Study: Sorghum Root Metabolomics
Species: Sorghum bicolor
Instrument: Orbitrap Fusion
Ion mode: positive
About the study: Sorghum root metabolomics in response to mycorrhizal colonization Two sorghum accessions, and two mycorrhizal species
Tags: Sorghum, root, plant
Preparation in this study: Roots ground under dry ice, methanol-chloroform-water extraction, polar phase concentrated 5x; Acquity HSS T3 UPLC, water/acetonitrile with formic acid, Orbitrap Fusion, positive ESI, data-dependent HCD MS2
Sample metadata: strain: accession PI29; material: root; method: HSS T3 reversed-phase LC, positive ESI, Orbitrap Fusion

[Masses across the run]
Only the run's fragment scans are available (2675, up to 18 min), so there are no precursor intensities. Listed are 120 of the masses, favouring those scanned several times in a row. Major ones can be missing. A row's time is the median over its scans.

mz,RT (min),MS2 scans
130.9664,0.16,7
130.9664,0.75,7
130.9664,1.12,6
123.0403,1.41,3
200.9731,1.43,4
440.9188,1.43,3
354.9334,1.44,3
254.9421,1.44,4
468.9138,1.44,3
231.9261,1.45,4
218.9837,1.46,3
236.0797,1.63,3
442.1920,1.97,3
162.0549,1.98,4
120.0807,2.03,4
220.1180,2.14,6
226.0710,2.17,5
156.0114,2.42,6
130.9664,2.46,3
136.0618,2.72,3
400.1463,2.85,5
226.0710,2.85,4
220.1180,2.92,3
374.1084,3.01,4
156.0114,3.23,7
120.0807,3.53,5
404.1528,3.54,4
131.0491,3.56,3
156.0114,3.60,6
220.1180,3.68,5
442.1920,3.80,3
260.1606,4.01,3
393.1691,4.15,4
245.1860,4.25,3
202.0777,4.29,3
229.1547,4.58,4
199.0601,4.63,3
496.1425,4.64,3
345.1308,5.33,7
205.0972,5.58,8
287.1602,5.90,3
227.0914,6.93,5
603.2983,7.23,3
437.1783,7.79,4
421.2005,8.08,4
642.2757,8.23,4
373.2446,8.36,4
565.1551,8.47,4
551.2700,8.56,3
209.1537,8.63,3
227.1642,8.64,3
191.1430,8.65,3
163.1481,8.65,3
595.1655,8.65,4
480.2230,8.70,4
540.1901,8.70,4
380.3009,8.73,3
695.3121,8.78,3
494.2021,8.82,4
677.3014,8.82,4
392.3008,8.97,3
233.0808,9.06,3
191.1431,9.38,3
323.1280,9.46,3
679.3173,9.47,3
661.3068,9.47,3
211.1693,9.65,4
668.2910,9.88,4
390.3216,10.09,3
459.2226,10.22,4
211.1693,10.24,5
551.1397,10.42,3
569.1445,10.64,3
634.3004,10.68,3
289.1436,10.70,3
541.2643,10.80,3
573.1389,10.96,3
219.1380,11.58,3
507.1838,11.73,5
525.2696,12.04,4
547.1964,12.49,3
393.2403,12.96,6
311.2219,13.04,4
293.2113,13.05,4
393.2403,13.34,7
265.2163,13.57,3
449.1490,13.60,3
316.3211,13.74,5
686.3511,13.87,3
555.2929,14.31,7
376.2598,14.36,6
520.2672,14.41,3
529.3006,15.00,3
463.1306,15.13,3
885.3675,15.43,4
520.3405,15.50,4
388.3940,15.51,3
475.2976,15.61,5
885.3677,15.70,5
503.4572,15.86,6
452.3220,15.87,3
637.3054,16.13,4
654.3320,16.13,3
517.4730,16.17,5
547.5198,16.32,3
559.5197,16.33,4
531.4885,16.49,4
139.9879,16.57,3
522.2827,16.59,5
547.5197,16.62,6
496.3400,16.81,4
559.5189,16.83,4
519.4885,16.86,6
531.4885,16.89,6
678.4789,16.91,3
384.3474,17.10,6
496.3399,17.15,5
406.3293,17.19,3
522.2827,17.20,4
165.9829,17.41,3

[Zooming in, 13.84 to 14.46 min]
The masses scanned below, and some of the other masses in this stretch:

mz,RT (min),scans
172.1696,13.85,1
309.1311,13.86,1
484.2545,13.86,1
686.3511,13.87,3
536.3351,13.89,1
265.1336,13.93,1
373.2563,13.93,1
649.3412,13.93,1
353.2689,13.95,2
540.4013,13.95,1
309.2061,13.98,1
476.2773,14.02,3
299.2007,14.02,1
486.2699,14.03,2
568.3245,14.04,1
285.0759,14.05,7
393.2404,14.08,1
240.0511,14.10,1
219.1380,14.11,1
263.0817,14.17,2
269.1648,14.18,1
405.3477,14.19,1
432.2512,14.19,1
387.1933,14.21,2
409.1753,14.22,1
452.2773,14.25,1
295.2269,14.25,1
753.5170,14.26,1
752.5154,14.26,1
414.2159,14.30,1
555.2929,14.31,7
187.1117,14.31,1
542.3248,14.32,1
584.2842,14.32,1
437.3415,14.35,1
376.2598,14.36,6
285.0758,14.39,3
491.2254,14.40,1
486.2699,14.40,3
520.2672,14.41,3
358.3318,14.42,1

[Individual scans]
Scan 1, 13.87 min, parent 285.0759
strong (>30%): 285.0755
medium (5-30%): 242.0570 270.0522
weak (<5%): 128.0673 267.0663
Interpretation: Tentatively Acacetin, COc1ccc(-c2cc(=O)c3c(O)cc(O)cc3o2)cc1 or a related isomer (C16H12O5, [M+H]+).
Peak assignments: 285.0755: C16H13O5+ (precursor); 270.0522: C15H10O5+•; 242.0570: C14H10O4+•
Chance of each structure for C16H12O5 [M+H]+: 21% Acacetin, COc1ccc(-c2cc(=O)c3c(O)cc(O)cc3o2)cc1; 8% Genkwanin, COc1cc(O)c2c(=O)cc(-c3ccc(O)cc3)oc2c1; 71% other

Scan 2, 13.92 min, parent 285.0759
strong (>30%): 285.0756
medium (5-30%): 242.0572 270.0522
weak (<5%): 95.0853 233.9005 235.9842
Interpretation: Tentatively Acacetin, COc1ccc(-c2cc(=O)c3c(O)cc(O)cc3o2)cc1 or a related isomer (C16H12O5, [M+H]+).
Peak assignments: 285.0756: C16H13O5+ (precursor); 270.0522: C15H10O5+•; 242.0572: C14H10O4+•
Chance of each structure for C16H12O5 [M+H]+: 21% Acacetin, COc1ccc(-c2cc(=O)c3c(O)cc(O)cc3o2)cc1; 8% Genkwanin, COc1cc(O)c2c(=O)cc(-c3ccc(O)cc3)oc2c1; 71% other

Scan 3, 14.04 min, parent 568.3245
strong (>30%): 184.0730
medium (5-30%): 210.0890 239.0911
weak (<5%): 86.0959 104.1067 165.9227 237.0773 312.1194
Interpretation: Tentatively the lipid PC 18:1;O2 (C26H50NO10P, [M+H]+).
Peak assignments: 239.0911: C12H15O5+; 210.0890: C7H17NO4P+; 184.0730: C5H15NO4P+; 104.1067: C5H14NO+

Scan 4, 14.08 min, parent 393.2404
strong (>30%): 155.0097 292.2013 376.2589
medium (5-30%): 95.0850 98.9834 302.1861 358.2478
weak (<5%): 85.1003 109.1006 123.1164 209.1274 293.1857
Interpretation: Ion formula probably C19H38O6P+. Some main peaks are unassigned, so the spectrum may be mixed.

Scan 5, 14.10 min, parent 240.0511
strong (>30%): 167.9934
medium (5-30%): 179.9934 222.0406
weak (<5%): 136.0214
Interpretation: Likely formula C11H13NOS2 ([M+H]+, ion C11H14NOS2+).
Peak assignments: 222.0406: C11H12NS2+; 179.9934: C8H6NS2+; 167.9934: C7H6NS2+

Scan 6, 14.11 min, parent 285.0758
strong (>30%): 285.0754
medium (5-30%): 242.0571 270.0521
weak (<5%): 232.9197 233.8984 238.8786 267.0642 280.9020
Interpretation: Tentatively Acacetin, COc1ccc(-c2cc(=O)c3c(O)cc(O)cc3o2)cc1 or a related isomer (C16H12O5, [M+H]+).
Peak assignments: 285.0754: C16H13O5+ (precursor); 270.0521: C15H10O5+•; 267.0642: C16H11O4+; 242.0571: C14H10O4+•
Chance of each structure for C16H12O5 [M+H]+: 21% Acacetin, COc1ccc(-c2cc(=O)c3c(O)cc(O)cc3o2)cc1; 8% Genkwanin, COc1cc(O)c2c(=O)cc(-c3ccc(O)cc3)oc2c1; 71% other

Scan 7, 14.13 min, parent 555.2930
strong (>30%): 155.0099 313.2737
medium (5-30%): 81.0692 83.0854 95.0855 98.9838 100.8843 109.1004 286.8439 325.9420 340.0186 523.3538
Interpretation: Likely the lipid LPI 16:0 (C25H49O12P, [M+H-H2O]+).
Peak assignments: 155.0099: C3H8O5P+; 109.1004: C8H13+; 98.9838: H4O4P+; 95.0855: C7H11+; 83.0854: C6H11+; 81.0692: C6H9+

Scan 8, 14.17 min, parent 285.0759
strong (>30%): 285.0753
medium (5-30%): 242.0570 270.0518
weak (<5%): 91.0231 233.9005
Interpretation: Tentatively Acacetin, COc1ccc(-c2cc(=O)c3c(O)cc(O)cc3o2)cc1 or a related isomer (C16H12O5, [M+H]+).
Peak assignments: 285.0753: C16H13O5+ (precursor); 270.0518: C15H10O5+•; 242.0570: C14H10O4+•
Chance of each structure for C16H12O5 [M+H]+: 21% Acacetin, COc1ccc(-c2cc(=O)c3c(O)cc(O)cc3o2)cc1; 8% Genkwanin, COc1cc(O)c2c(=O)cc(-c3ccc(O)cc3)oc2c1; 71% other

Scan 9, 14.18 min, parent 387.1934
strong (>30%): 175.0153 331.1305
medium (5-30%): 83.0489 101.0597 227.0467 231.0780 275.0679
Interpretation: Mass differences fit C4H8 to 331.1305. Low-mass fragments fit 101.0597 C5H9O2+, 83.0489 C5H7O+. Formula: undetermined. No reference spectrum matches.

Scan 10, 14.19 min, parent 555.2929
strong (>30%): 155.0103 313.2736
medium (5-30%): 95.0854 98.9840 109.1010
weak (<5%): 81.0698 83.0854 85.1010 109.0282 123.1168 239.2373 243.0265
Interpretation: Likely the lipid LPI 16:0 (C25H49O12P, [M+H-H2O]+).
Peak assignments: 313.2736: C19H37O3+; 155.0103: C3H8O5P+; 109.1010: C8H13+; 98.9840: H4O4P+; 95.0854: C7H11+; 85.1010: C6H13+; 83.0854: C6H11+

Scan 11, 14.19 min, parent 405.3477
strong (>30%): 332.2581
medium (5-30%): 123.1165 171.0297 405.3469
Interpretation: The ion is C25H45N2O2+.
Peak assignments: 405.3469: C25H45N2O2+ (precursor); 332.2581: C21H34NO2+; 123.1165: C9H15+
Chance of each structure for C25H44N2O2 [M+H]+: 28% CCCCCCCCCC=CCC1CC(=O)N(C2CC(C)(C)NC(C)(C)C2)C1=O; 4% CCCCCCCCC=CCCC1CC(=O)N(C2CC(C)(C)NC(C)(C)C2)C1=O; 68% other

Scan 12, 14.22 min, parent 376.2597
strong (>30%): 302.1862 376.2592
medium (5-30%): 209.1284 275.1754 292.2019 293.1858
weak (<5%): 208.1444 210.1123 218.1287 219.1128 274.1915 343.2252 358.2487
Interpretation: The ion is C21H34N3O3+.
Peak assignments: 376.2592: C21H34N3O3+ (precursor); 358.2487: C21H32N3O2+; 293.1858: C16H25N2O3+; 292.2019: C16H26N3O2+; 275.1754: C16H23N2O2+; 219.1128: C12H15N2O2+; 218.1287: C12H16N3O+; 210.1123: C11H16NO3+; 209.1284: C11H17N2O2+

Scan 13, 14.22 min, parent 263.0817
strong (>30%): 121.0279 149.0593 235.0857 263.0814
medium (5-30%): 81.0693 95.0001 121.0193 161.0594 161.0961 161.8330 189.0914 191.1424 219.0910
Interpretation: Likely formula C16H10N2O2 ([M+H]+, ion C16H11N2O2+).
Peak assignments: 263.0814: C16H11N2O2+ (precursor); 235.0857: C15H11N2O+; 219.0910: C15H11N2+; 121.0279: C7H5O2+

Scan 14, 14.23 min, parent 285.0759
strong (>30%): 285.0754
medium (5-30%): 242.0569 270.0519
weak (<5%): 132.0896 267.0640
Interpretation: Tentatively Acacetin, COc1ccc(-c2cc(=O)c3c(O)cc(O)cc3o2)cc1 or a related isomer (C16H12O5, [M+H]+).
Peak assignments: 285.0754: C16H13O5+ (precursor); 270.0519: C15H10O5+•; 267.0640: C16H11O4+; 242.0569: C14H10O4+•
Chance of each structure for C16H12O5 [M+H]+: 21% Acacetin, COc1ccc(-c2cc(=O)c3c(O)cc(O)cc3o2)cc1; 8% Genkwanin, COc1cc(O)c2c(=O)cc(-c3ccc(O)cc3)oc2c1; 71% other

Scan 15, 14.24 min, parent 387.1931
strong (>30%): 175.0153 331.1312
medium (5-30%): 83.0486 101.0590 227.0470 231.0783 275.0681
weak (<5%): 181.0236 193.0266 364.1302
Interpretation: Low-mass fragments fit 101.0590 C5H9O2+, 83.0486 C5H7O+. Formula: undetermined. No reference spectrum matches.

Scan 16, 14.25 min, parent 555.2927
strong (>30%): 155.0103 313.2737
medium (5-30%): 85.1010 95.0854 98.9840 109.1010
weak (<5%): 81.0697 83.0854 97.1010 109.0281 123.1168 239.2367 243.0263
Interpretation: Likely the lipid LPI 16:0 (C25H49O12P, [M+H-H2O]+).
Peak assignments: 155.0103: C3H8O5P+; 109.1010: C8H13+; 98.9840: H4O4P+; 95.0854: C7H11+; 85.1010: C6H13+

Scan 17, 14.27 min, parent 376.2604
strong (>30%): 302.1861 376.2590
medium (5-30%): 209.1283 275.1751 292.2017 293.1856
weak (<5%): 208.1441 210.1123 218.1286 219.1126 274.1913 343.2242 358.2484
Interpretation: [M+H]+ of C21H33N3O3, probably CC(C)(C)C(=O)Nc1cc(NC(=O)C(C)(C)C)cc(NC(=O)C(C)(C)C)c1.
Peak assignments: 376.2590: C21H34N3O3+ (precursor); 358.2484: C21H32N3O2+; 302.1861: C17H24N3O2+; 293.1856: C16H25N2O3+; 292.2017: C16H26N3O2+ (*Nc1cc(NC(=O)C(C)(C)C)cc(NC(=O)C(C)(C)C)c1); 275.1751: C16H23N2O2+ (*c1cc(NC(=O)C(C)(C)C)cc(NC(=O)C(C)(C)C)c1); 219.1126: C12H15N2O2+; 218.1286: C12H16N3O+; 210.1123: C11H16NO3+; 209.1283: C11H17N2O2+
Chance of each structure for C21H33N3O3 [M+H]+: 75% CC(C)(C)C(=O)Nc1cc(NC(=O)C(C)(C)C)cc(NC(=O)C(C)(C)C)c1; 25% other

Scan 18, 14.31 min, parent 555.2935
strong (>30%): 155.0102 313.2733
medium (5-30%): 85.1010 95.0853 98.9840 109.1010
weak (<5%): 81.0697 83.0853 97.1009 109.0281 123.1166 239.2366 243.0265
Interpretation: Likely the lipid LPI 16:0 (C25H49O12P, [M+H-H2O]+).
Peak assignments: 313.2733: C19H37O3+; 239.2366: C16H31O+; 155.0102: C3H8O5P+; 109.1010: C8H13+; 98.9840: H4O4P+; 95.0853: C7H11+; 85.1010: C6H13+; 81.0697: C6H9+

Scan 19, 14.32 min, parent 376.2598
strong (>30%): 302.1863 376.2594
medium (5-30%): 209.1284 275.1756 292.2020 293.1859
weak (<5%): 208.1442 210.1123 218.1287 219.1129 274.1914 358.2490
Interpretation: [M+H]+ of C21H33N3O3, probably CC(C)(C)C(=O)Nc1cc(NC(=O)C(C)(C)C)cc(NC(=O)C(C)(C)C)c1.
Peak assignments: 376.2594: C21H34N3O3+ (precursor); 302.1863: C19H26O3+•; 293.1859: C16H25N2O3+; 292.2020: C18H28O3+•; 219.1129: C12H15N2O2+; 218.1287: C12H16N3O+; 210.1123: C11H16NO3+; 209.1284: C11H17N2O2+
Chance of each structure for C21H33N3O3 [M+H]+: 75% CC(C)(C)C(=O)Nc1cc(NC(=O)C(C)(C)C)cc(NC(=O)C(C)(C)C)c1; 25% other

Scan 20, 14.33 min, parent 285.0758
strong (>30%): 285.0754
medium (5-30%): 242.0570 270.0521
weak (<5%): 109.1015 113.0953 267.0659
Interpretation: Tentatively Acacetin, COc1ccc(-c2cc(=O)c3c(O)cc(O)cc3o2)cc1 or a related isomer (C16H12O5, [M+H]+).
Peak assignments: 285.0754: C16H13O5+ (precursor); 270.0521: C15H10O5+•; 242.0570: C14H10O4+•
Chance of each structure for C16H12O5 [M+H]+: 21% Acacetin, COc1ccc(-c2cc(=O)c3c(O)cc(O)cc3o2)cc1; 8% Genkwanin, COc1cc(O)c2c(=O)cc(-c3ccc(O)cc3)oc2c1; 71% other

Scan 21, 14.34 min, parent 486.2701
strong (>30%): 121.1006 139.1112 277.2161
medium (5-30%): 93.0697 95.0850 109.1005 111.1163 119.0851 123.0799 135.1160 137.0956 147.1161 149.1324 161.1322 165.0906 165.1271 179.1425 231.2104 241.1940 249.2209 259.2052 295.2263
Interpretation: Ion formula probably C24H40NO9+. This scan alone may not settle the call.
Peak assignments: 295.2263: C18H31O3+; 277.2161: C18H29O2+; 259.2052: C18H27O+; 249.2209: C17H29O+; 241.1940: C18H25+; 231.2104: C17H27+; 179.1425: C12H19O+; 165.1271: C11H17O+; 165.0906: C10H13O2+; 161.1322: C12H17+; 149.1324: C11H17+; 147.1161: C11H15+; 139.1112: C9H15O+; 137.0956: C9H13O+; 135.1160: C10H15+; 123.0799: C8H11O+; 121.1006: C9H13+; 119.0851: C9H11+; 111.1163: C8H15+; 109.1005: C8H13+; 95.0850: C7H11+; 93.0697: C7H9+

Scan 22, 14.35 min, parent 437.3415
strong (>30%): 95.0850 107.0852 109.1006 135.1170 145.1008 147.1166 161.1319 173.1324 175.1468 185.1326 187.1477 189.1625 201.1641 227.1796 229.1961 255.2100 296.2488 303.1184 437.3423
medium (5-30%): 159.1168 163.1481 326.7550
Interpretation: The ion is C30H45O2+.
Peak assignments: 437.3423: C30H45O2+ (precursor); 296.2488: C22H32+•; 255.2100: C19H27+; 227.1796: C17H23+; 201.1641: C15H21+; 189.1625: C14H21+; 187.1477: C14H19+; 185.1326: C14H17+; 175.1468: C13H19+; 173.1324: C13H17+; 163.1481: C12H19+; 161.1319: C12H17+; 159.1168: C12H15+; 147.1166: C11H15+; 145.1008: C11H13+; 135.1170: C10H15+; 109.1006: C8H13+; 107.0852: C8H11+; 95.0850: C7H11+

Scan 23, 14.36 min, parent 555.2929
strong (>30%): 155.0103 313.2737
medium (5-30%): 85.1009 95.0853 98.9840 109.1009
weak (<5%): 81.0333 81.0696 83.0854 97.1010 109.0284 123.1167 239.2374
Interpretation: Likely the lipid LPI 16:0 (C25H49O12P, [M+H-H2O]+).
Peak assignments: 155.0103: C3H8O5P+; 109.1009: C8H13+; 98.9840: H4O4P+; 95.0853: C7H11+; 85.1009: C6H13+; 81.0696: C6H9+

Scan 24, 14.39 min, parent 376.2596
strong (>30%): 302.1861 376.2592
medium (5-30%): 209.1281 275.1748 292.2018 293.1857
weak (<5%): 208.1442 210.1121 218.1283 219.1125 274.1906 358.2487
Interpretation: [M+H]+ of C21H33N3O3, probably CC(C)(C)C(=O)Nc1cc(NC(=O)C(C)(C)C)cc(NC(=O)C(C)(C)C)c1.
Peak assignments: 376.2592: C21H34N3O3+ (precursor); 358.2487: C21H32N3O2+; 302.1861: C17H24N3O2+; 293.1857: C16H25N2O3+; 292.2018: C16H26N3O2+ (*Nc1cc(NC(=O)C(C)(C)C)cc(NC(=O)C(C)(C)C)c1); 275.1748: C16H23N2O2+ (*c1cc(NC(=O)C(C)(C)C)cc(NC(=O)C(C)(C)C)c1); 218.1283: C12H16N3O+; 210.1121: C11H16NO3+; 209.1281: C11H17N2O2+
Chance of each structure for C21H33N3O3 [M+H]+: 75% CC(C)(C)C(=O)Nc1cc(NC(=O)C(C)(C)C)cc(NC(=O)C(C)(C)C)c1; 25% other

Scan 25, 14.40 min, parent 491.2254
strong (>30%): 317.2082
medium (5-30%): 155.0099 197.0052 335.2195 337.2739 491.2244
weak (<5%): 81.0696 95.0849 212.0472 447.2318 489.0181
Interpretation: Likely formula C24H36O9 ([M+Na]+, ion C24H36NaO9+).
Peak assignments: 491.2244: C24H36NaO9+ (precursor); 335.2195: C20H31O4+; 317.2082: C18H30NaO3+; 197.0052: C6H6NaO6+; 95.0849: C7H11+

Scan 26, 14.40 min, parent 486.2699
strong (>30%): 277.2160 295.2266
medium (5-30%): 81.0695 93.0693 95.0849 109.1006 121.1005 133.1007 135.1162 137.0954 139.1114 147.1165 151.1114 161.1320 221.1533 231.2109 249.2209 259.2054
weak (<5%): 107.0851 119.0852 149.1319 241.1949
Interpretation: Appears at about the same time as scan 25, and the two masses fit one molecule, C24H36O9, as [M+Na]+ there and [M+NH4]+ here. The ion is then C24H40NO9+.
Peak assignments: 295.2266: C18H31O3+; 277.2160: C18H29O2+; 259.2054: C18H27O+; 249.2209: C17H29O+; 241.1949: C18H25+; 231.2109: C17H27+; 221.1533: C14H21O2+; 161.1320: C12H17+; 151.1114: C10H15O+; 149.1319: C11H17+; 147.1165: C11H15+; 139.1114: C9H15O+; 137.0954: C9H13O+; 135.1162: C10H15+; 133.1007: C10H13+; 121.1005: C9H13+; 119.0852: C9H11+; 109.1006: C8H13+; 107.0851: C8H11+; 95.0849: C7H11+; 93.0693: C7H9+; 81.0695: C6H9+

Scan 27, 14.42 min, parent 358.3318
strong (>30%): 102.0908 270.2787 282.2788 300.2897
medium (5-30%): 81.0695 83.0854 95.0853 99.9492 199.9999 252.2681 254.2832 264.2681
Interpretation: Likely formula C21H43NO3 ([M+H]+, ion C21H44NO3+).
Peak assignments: 300.2897: C18H38NO2+; 282.2788: C18H36NO+; 270.2787: C17H36NO+; 264.2681: C18H34N+; 254.2832: C17H36N+; 252.2681: C17H34N+; 102.0908: C5H12NO+; 95.0853: C7H11+; 83.0854: C6H11+; 81.0695: C6H9+
Chance of each structure for C21H43NO3 [M+H]+: 14% CCCCCCCCCCCCCCC1OC(C)(C)OC1C(N)CO; 6% CCCCCCCCCCCCCCC(O)C1OC(C)(C)OCC1N; 80% other

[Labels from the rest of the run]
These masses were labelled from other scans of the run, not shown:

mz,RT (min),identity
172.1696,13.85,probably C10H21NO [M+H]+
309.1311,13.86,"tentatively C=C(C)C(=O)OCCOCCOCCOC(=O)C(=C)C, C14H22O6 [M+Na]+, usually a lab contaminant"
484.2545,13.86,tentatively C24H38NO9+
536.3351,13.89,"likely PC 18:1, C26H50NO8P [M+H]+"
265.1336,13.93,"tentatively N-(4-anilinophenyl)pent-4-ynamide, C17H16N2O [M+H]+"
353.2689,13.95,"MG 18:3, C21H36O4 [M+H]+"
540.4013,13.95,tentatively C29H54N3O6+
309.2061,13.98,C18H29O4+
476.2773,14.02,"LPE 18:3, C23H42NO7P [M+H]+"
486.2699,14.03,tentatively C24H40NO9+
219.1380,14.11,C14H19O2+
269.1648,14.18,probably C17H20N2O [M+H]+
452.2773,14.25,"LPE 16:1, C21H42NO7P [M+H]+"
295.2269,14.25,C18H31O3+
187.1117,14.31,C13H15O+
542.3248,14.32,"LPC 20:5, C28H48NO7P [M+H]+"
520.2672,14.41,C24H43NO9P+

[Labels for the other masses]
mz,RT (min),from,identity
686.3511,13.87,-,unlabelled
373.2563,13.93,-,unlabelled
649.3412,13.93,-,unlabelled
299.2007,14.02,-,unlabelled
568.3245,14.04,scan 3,"tentatively PC 18:1;O2, C26H50NO10P [M+H]+"
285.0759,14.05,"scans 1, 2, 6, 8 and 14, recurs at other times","tentatively Acacetin or an isomer, C16H12O5 [M+H]+ (perhaps background, or a peak's tail)"
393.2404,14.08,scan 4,tentatively C19H38O6P+ (the spectrum may be mixed)
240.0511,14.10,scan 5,probably C11H13NOS2 [M+H]+
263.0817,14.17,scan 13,probably C16H10N2O2 [M+H]+
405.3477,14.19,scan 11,C25H45N2O2+
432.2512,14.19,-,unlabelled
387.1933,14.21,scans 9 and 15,unlabelled
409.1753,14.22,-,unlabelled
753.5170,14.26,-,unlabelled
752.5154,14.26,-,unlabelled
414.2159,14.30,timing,"probably [M+K]+ of the molecule that gives 376.2598 (C21H33N3O3), usually a lab contaminant"
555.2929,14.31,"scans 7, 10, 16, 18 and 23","likely LPI 16:0, C25H49O12P [M+H-H2O]+"
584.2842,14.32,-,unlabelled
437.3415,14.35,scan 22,C30H45O2+
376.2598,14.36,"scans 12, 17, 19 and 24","likely CC(C)(C)C(=O)Nc1cc(NC(=O)C(C)(C)C)cc(NC(=O)C(C)(C)C)c1, C21H33N3O3 [M+H]+, usually a lab contaminant"
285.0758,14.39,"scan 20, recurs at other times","tentatively Acacetin or an isomer, C16H12O5 [M+H]+ (perhaps background, or a peak's tail)"
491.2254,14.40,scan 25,probably C24H36O9 [M+Na]+
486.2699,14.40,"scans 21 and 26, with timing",probably [M+NH4]+ of the molecule that gives 491.2254 (C24H36O9)
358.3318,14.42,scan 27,probably C21H43NO3 [M+H]+

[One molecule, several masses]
- At 14.36 min, 2 masses probably come from one molecule, likely CC(C)(C)C(=O)Nc1cc(NC(=O)C(C)(C)C)cc(NC(=O)C(C)(C)C)c1 (C21H33N3O3), usually a lab contaminant: 376.2598 [M+H]+ and 414.2159 [M+K]+.
- At 14.40 min, 2 masses probably come from one molecule, C24H36O9: 491.2254 [M+Na]+ and 486.2699 [M+NH4]+.